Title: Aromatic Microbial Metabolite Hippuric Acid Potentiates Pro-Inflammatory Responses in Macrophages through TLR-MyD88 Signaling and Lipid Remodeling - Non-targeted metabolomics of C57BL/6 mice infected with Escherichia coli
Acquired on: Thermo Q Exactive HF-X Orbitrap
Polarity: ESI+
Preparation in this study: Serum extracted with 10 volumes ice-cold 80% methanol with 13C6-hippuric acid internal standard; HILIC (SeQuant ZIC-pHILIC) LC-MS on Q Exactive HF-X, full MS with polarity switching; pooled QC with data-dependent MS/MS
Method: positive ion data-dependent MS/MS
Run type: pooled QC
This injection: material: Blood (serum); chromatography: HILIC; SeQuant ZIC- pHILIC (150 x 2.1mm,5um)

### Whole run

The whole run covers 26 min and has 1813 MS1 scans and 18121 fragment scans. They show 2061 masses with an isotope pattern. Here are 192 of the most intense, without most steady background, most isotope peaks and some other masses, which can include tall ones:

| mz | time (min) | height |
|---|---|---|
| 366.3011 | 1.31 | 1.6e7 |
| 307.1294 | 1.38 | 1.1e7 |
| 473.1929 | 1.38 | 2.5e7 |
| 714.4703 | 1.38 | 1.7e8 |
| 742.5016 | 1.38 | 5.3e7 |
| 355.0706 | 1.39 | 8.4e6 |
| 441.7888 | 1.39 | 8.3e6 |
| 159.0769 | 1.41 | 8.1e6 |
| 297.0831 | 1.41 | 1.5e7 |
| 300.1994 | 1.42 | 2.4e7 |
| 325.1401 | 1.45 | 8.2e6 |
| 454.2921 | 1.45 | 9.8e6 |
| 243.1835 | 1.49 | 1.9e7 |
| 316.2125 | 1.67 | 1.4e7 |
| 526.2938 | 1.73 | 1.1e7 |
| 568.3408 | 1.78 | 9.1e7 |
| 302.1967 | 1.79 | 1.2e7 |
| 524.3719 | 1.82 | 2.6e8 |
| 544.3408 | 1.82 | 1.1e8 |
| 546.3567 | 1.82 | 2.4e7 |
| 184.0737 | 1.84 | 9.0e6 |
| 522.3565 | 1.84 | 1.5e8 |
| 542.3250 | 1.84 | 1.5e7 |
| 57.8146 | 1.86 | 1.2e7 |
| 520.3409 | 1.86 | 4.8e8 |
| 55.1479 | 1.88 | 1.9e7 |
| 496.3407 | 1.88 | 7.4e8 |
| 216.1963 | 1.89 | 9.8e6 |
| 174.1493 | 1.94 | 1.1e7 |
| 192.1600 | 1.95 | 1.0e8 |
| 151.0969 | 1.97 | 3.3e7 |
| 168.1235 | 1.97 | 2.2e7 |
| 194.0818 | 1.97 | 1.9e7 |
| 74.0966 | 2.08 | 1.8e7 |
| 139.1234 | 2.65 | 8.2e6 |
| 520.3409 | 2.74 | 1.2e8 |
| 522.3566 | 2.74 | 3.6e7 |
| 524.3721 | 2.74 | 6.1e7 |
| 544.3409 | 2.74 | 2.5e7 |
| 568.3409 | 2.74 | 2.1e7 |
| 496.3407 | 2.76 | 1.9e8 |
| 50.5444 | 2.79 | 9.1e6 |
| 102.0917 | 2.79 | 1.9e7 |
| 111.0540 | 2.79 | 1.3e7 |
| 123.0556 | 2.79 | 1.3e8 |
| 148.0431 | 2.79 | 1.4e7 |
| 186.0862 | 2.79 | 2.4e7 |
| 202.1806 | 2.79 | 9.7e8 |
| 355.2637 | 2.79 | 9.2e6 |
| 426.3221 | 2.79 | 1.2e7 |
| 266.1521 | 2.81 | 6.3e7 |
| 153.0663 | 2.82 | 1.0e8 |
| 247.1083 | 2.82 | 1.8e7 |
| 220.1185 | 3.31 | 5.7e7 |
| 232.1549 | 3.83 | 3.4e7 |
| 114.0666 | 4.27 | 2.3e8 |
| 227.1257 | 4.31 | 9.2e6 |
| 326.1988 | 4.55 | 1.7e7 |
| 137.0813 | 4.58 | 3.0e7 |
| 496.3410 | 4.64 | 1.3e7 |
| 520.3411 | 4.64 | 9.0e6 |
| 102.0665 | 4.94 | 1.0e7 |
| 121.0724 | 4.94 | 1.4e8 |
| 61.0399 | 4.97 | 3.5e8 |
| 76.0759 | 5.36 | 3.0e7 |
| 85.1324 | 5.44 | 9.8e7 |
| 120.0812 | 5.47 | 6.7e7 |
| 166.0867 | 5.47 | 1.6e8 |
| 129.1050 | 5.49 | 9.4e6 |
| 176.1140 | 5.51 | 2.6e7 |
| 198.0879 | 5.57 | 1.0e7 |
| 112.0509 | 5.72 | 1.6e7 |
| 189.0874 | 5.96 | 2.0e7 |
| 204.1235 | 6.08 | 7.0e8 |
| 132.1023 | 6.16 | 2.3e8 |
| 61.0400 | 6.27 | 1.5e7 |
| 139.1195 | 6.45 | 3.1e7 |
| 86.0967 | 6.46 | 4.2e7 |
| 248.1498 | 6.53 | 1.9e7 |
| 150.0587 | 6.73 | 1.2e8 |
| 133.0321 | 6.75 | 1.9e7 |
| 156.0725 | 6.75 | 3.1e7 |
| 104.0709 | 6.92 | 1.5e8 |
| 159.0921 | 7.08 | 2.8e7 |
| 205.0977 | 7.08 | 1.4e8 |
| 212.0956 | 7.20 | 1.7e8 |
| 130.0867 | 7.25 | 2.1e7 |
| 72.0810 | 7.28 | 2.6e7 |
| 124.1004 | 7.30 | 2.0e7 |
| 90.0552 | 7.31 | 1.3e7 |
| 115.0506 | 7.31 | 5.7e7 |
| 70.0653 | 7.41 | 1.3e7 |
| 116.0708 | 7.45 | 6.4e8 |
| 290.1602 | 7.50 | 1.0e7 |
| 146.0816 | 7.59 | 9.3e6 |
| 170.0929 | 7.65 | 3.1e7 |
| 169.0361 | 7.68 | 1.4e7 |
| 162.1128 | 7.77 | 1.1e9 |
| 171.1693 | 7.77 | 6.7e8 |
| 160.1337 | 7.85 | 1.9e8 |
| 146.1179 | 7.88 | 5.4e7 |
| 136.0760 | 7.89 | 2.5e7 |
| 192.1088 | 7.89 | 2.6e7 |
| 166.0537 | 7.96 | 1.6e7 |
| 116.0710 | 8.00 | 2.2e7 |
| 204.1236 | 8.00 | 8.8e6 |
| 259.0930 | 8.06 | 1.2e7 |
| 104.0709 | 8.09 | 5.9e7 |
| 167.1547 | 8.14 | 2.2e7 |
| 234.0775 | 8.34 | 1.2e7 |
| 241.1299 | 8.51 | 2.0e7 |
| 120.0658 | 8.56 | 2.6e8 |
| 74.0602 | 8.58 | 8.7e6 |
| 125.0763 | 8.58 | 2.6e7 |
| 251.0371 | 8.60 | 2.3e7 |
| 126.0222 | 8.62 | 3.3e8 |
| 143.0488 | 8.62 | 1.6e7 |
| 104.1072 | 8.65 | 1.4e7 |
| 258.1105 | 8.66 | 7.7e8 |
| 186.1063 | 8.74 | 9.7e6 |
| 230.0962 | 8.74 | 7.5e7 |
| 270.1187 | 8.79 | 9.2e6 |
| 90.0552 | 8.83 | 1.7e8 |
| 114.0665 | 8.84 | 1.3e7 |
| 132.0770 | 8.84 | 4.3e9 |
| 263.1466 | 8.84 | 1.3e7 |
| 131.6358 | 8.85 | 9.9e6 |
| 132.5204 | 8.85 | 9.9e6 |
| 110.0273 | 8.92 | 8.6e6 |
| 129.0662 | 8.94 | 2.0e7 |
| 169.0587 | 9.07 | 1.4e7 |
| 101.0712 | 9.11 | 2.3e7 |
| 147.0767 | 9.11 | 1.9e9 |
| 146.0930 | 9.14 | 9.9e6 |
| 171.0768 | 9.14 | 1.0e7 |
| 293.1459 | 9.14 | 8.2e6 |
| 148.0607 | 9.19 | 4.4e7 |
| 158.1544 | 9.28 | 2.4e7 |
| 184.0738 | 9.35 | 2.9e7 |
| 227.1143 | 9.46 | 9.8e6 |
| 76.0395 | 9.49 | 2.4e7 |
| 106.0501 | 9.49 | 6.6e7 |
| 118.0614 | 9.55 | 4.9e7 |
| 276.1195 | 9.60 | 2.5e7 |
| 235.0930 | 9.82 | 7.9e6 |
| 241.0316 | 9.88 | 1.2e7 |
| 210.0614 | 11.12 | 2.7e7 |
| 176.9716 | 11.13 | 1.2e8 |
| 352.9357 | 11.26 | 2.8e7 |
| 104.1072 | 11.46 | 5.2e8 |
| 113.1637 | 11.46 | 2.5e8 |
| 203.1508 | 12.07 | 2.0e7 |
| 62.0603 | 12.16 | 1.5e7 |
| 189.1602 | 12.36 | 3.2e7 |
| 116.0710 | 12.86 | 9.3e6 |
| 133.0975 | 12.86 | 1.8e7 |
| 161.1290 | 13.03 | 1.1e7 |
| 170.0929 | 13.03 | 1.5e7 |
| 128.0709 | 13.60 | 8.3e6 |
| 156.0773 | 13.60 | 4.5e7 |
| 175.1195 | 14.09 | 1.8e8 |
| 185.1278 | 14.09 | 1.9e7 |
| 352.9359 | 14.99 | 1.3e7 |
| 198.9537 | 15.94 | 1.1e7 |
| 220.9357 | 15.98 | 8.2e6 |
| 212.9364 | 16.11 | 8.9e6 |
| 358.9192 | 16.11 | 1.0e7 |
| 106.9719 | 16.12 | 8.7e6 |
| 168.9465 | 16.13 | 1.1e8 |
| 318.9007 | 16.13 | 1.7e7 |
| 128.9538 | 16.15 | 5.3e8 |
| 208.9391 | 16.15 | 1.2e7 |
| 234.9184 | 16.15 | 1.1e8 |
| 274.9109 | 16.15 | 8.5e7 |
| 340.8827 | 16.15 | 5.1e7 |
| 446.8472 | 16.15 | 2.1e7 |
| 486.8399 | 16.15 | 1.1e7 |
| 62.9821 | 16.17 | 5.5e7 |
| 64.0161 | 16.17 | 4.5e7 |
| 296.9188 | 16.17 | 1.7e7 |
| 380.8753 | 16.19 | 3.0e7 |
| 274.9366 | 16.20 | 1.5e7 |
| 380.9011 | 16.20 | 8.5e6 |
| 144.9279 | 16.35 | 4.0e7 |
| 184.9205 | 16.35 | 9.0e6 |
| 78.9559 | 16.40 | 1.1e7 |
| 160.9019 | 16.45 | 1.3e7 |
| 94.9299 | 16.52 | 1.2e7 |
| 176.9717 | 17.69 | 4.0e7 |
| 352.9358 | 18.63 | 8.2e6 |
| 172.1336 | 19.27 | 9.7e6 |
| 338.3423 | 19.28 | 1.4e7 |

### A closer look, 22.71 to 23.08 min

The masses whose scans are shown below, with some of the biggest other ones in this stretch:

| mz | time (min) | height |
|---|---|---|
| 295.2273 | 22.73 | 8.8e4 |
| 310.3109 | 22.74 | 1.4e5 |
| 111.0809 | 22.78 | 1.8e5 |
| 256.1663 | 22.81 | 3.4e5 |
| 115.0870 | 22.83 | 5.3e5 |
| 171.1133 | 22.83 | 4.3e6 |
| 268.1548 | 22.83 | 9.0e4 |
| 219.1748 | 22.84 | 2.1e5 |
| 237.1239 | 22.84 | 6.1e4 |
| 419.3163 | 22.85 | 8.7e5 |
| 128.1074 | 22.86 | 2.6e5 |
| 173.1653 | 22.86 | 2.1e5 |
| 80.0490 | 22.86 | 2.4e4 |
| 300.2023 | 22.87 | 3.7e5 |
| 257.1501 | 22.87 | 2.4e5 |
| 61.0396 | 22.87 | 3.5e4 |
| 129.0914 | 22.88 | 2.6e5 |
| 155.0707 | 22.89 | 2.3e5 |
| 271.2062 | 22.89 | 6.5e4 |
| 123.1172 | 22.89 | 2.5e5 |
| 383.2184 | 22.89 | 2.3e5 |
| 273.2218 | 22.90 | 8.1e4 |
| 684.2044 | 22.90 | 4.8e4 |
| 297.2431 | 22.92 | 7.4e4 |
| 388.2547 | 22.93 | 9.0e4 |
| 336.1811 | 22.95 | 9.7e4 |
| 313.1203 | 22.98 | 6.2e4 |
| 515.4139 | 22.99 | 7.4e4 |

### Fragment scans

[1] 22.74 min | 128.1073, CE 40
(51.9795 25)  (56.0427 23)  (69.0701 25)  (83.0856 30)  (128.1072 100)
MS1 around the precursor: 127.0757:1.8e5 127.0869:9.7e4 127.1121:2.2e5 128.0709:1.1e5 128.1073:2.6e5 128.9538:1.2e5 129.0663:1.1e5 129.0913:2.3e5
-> The ion is C7H14NO+.
Annotated peaks: 69.0701: C5H9+ loss of C2H5NO; 83.0856: C6H11+ loss of CH3NO; 128.1072: precursor

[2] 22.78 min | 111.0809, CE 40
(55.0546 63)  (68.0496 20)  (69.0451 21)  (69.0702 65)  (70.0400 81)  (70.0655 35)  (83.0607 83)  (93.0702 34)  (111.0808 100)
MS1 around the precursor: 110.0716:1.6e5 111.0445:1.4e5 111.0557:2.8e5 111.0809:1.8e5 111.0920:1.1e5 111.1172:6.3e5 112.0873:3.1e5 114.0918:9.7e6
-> Mass differences fit H2O to 93.0702, C2H2O to 69.0702. Small ions: 93.0702 C7H9+, 83.0607 C4H7N2+, 70.0655 C4H8N+, 70.0400 C2H4N3+, 69.0702 C5H9+, 69.0451 C3H5N2+, 68.0496 C4H6N+, 55.0546 C4H7+. Commonly read as 70.0655 (proline immonium), though other structures fit. The spectrum may be mixed.

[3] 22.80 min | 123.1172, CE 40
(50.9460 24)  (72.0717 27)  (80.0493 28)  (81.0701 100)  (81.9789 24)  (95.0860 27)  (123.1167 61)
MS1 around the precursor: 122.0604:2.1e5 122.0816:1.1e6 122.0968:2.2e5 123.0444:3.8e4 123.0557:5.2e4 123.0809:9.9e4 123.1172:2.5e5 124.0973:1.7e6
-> The ion is C9H15+. This scan alone may not settle the call. The spectrum may be mixed.
Annotated peaks: 81.0701: C6H9+ loss of C3H6; 95.0860: C7H11+ loss of C2H4; 123.1167: precursor

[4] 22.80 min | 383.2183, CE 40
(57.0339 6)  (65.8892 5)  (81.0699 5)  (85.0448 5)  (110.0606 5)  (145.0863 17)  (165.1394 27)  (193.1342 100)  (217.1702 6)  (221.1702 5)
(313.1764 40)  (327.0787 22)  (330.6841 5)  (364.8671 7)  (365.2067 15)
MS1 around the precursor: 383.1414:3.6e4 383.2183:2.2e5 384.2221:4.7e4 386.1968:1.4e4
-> Level 4: C19H30N2O6 | [M+H]+.
Annotated peaks: 57.0339: C3H5O+; 81.0699: C6H9+; 110.0606: C6H8NO+; 145.0863: C7H13O3+; 165.1394: C10H17N2+; 193.1342: C11H17N2O+ loss of C8H14O5; 217.1702: C14H21N2+ loss of C5H10O6; 313.1764: C15H25N2O5+ loss of C4H6O; 365.2067: C19H29N2O5+ loss of H2O

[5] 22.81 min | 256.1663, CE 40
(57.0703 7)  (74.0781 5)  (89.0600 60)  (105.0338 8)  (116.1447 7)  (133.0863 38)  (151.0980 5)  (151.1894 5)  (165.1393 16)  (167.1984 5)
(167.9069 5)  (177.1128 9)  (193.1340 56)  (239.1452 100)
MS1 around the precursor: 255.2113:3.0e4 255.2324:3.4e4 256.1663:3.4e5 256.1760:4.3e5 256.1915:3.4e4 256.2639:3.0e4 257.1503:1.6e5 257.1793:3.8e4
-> Best ion formula, uncertain: C12H22N3O3+. Another ion of the same compound would help confirm this. The spectrum may be mixed.
Annotated peaks: 57.0703: C4H9+ loss of C8H13N3O3; 105.0338: C7H5O+; 165.1393: C10H17N2+ loss of C2H5NO3; 193.1340: C11H17N2O+ loss of CH5NO2

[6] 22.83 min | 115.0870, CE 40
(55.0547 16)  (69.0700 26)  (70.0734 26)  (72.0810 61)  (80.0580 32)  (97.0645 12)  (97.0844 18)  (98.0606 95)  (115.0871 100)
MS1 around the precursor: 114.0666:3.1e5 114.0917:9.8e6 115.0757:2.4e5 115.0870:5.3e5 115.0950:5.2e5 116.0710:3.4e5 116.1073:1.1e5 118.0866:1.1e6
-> Mass differences fit NH3 to 98.0606, HNCO to 72.0810. Small ions: 98.0606 C5H8NO+, 72.0810 C4H10N+, 69.0700 C5H9+, 55.0547 C4H7+. The spectrum may be mixed.

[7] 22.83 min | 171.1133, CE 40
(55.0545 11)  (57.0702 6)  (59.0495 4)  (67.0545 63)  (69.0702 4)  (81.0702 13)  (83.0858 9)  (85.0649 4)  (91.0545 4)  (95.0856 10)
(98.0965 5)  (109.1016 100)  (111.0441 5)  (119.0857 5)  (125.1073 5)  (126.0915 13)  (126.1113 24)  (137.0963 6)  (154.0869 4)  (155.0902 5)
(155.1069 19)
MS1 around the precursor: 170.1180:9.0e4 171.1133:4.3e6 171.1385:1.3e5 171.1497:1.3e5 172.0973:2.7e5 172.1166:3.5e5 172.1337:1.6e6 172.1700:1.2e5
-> The ion is C8H15N2O2+.

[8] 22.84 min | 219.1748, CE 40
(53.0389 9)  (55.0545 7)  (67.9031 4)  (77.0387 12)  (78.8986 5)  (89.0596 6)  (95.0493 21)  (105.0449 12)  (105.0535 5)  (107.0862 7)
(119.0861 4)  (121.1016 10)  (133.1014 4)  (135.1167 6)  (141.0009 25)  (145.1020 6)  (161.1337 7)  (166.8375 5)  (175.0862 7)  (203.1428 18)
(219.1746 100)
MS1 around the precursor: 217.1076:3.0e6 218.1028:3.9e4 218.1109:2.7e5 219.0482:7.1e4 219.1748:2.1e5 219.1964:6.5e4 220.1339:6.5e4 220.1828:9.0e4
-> The ion is C15H23O+.
Annotated peaks: 53.0389: C4H5+ loss of C11H18O; 55.0545: C4H7+ loss of C11H16O; 77.0387: C6H5+ loss of C9H18O; 95.0493: C6H7O+ loss of C9H16; 107.0862: C8H11+ loss of C7H12O; 119.0861: C9H11+ loss of C6H12O; 121.1016: C9H13+ loss of C6H10O; 133.1014: C10H13+ loss of C5H10O; 135.1167: C10H15+ loss of C5H8O; 145.1020: C11H13+ loss of C4H10O; 161.1337: C12H17+ loss of C3H6O; 203.1428: C14H19O+ loss of CH4; 219.1746: precursor

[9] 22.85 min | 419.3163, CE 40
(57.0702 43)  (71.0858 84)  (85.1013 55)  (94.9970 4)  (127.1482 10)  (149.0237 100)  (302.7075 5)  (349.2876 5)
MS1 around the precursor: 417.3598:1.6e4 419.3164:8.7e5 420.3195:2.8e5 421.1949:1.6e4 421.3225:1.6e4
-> C26H43O4+; most likely C26H42O4 as [M+H]+. No structure assigned. Likely class: Benzene and substituted derivatives.
Annotated peaks: 57.0702: C4H9+; 71.0858: C5H11+; 85.1013: C6H13+; 127.1482: C9H19+; 149.0237: C8H5O3+

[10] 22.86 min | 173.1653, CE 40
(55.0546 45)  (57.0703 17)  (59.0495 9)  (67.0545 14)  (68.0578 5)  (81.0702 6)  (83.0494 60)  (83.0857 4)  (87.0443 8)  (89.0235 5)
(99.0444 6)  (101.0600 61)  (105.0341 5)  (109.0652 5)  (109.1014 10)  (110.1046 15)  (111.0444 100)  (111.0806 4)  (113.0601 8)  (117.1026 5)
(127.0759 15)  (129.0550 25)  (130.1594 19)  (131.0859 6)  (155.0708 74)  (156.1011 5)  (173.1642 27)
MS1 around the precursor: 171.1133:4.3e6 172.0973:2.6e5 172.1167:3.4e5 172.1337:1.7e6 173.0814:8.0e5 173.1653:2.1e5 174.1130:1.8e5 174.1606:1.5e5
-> C9H21N2O+; most likely C9H20N2O as [M+H]+. No structure assigned. The spectrum may be mixed.

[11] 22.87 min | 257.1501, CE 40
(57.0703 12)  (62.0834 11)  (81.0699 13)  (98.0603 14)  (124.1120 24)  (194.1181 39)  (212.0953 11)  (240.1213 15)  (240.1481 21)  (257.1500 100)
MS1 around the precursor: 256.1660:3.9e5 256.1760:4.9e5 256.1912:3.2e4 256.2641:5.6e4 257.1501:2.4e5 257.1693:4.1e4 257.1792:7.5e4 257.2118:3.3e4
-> Best ion formula, uncertain: C12H21N2O4+.
Annotated peaks: 57.0703: C4H9+; 81.0699: C6H9+ loss of C6H12N2O4; 98.0603: C5H8NO+ loss of C7H13NO3; 124.1120: C8H14N+ loss of C4H7NO4; 194.1181: C11H16NO2+ loss of CH5NO2; 240.1481: C12H20N2O3+•; 257.1500: precursor

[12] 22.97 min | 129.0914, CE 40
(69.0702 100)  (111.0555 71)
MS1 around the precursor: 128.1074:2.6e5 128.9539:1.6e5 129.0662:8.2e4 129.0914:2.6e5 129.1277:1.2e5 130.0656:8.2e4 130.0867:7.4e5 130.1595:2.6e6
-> The ion is C7H13O2+.
Ranked candidates for C7H12O2 [M+H]+: 8% 3-Methyl-3-butenyl acetate, C=C(C)CCOC(C)=O; 7% 4-Penten-1-yl acetate, C=CCCCOC(C)=O; 4% (2-methylcyclopropyl)methyl acetate, CC(=O)OCC1CC1C; 81% something else
Annotated peaks: 69.0702: C5H9+ loss of C2H4O2

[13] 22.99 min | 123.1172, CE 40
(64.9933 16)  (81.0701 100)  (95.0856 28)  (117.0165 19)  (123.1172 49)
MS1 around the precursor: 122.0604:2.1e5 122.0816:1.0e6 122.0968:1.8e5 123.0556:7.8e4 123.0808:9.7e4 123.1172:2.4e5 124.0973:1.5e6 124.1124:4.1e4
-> The ion is C9H15+.
Annotated peaks: 81.0701: C6H9+ loss of C3H6; 95.0856: C7H11+ loss of C2H4; 123.1172: precursor

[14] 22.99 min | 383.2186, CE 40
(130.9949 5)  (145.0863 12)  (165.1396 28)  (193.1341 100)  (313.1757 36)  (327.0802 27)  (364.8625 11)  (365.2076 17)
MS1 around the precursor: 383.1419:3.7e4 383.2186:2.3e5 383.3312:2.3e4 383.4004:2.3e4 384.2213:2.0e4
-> Formula only (level 4): C19H30N2O6, [M+H]+.
Annotated peaks: 145.0863: C7H13O3+; 165.1396: C10H17N2+; 193.1341: C11H17N2O+ loss of C8H14O5; 313.1757: C15H25N2O5+ loss of C4H6O; 365.2076: C19H29N2O5+ loss of H2O

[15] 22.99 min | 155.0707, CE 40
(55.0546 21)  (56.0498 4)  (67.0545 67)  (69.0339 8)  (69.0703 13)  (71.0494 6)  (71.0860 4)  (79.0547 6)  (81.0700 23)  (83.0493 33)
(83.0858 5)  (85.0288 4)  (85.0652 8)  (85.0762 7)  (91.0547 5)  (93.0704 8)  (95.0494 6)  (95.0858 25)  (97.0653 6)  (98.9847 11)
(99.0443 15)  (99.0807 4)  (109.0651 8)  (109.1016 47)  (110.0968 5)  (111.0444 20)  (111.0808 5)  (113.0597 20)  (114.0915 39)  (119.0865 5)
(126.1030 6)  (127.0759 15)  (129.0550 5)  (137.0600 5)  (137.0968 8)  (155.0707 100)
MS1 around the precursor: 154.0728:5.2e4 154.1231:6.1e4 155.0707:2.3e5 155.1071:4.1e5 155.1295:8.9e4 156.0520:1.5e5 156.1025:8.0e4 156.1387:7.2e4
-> The ion is C8H11O3+. Possibly formed in the source.
Annotated peaks: 55.0546: C4H7+ loss of C4H4O3; 67.0545: C5H7+ loss of C3H4O3; 69.0339: C4H5O+ loss of C4H6O2; 69.0703: C5H9+ loss of C3H2O3; 71.0494: C4H7O+ loss of C4H4O2; 71.0860: C5H11+ loss of C3O3; 79.0547: C6H7+ loss of C2H4O3; 81.0700: C6H9+ loss of C2H2O3; 83.0493: C5H7O+ loss of C3H4O2; 83.0858: C6H11+ loss of C2O3; 85.0288: C4H5O2+ loss of C4H6O; 85.0652: C5H9O+ loss of C3H2O2; 91.0547: C7H7+ loss of CH2O2 + H2O; 93.0704: C7H9+ loss of CH2O3; 95.0494: C6H7O+ loss of C2H4O2; 97.0653: C6H9O+ loss of C2H2O2; 99.0443: C5H7O2+ loss of C3H4O; 99.0807: C6H11O+ loss of C2O2; 109.0651: C7H9O+ loss of CH2O2; 111.0444: C6H7O2+ loss of C2H4O; 111.0808: C7H11O+ loss of CO2; 113.0597: C6H9O2+ loss of C2H2O; 127.0759: C7H11O2+ loss of CO; 129.0550: C6H9O3+ loss of C2H2; 137.0600: C8H9O2+ loss of H2O; 155.0707: precursor

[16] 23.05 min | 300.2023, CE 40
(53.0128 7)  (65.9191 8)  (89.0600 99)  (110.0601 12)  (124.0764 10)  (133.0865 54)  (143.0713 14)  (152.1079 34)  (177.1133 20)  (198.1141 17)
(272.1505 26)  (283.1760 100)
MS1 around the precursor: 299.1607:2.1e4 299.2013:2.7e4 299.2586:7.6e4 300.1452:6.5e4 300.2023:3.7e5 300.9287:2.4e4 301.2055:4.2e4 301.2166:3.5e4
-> The ion is C12H30NO7+. Likely class: Organooxygen compounds.
Annotated peaks: 89.0600: C4H9O2+; 133.0865: C6H13O3+; 143.0713: C7H11O3+; 152.1079: C9H14NO+; 283.1760: C12H27O7+ loss of NH3

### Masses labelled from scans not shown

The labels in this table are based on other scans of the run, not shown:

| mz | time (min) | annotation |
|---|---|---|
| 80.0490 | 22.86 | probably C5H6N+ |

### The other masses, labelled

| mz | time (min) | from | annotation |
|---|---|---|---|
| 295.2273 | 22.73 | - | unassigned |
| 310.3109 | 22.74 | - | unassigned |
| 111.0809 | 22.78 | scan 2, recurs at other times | unassigned (perhaps background, or a peak's tail) |
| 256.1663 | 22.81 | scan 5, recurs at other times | tentatively C12H22N3O3+ (the spectrum may be mixed) (perhaps background, or a peak's tail) |
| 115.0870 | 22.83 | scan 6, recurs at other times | unassigned (perhaps background, or a peak's tail) |
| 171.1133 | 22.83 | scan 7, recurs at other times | probably C8H15N2O2+ (perhaps background, or a peak's tail) |
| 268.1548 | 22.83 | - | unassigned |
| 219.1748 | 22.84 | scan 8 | C15H23O+ |
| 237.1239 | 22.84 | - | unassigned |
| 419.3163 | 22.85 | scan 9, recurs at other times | probably C26H42O4 [M+H]+ (perhaps background, or a peak's tail) |
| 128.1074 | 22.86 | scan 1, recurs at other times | C7H14NO+ (perhaps background, or a peak's tail) |
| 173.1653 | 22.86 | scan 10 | probably C9H20N2O [M+H]+ (the spectrum may be mixed) |
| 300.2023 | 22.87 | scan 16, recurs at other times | C12H30NO7+ (perhaps background, or a peak's tail) |
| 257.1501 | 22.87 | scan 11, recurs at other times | tentatively C12H21N2O4+ (perhaps background, or a peak's tail) |
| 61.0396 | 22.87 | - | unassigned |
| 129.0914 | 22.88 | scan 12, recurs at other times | C7H13O2+ (perhaps background, or a peak's tail) |
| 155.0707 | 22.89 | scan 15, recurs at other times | C8H11O3+ (perhaps background, or a peak's tail) |
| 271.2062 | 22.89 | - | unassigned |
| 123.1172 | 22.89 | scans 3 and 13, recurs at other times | probably C9H15+ (the spectrum may be mixed) (perhaps background, or a peak's tail) |
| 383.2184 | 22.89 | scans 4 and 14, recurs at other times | probably C19H30N2O6 [M+H]+ (perhaps background, or a peak's tail) |
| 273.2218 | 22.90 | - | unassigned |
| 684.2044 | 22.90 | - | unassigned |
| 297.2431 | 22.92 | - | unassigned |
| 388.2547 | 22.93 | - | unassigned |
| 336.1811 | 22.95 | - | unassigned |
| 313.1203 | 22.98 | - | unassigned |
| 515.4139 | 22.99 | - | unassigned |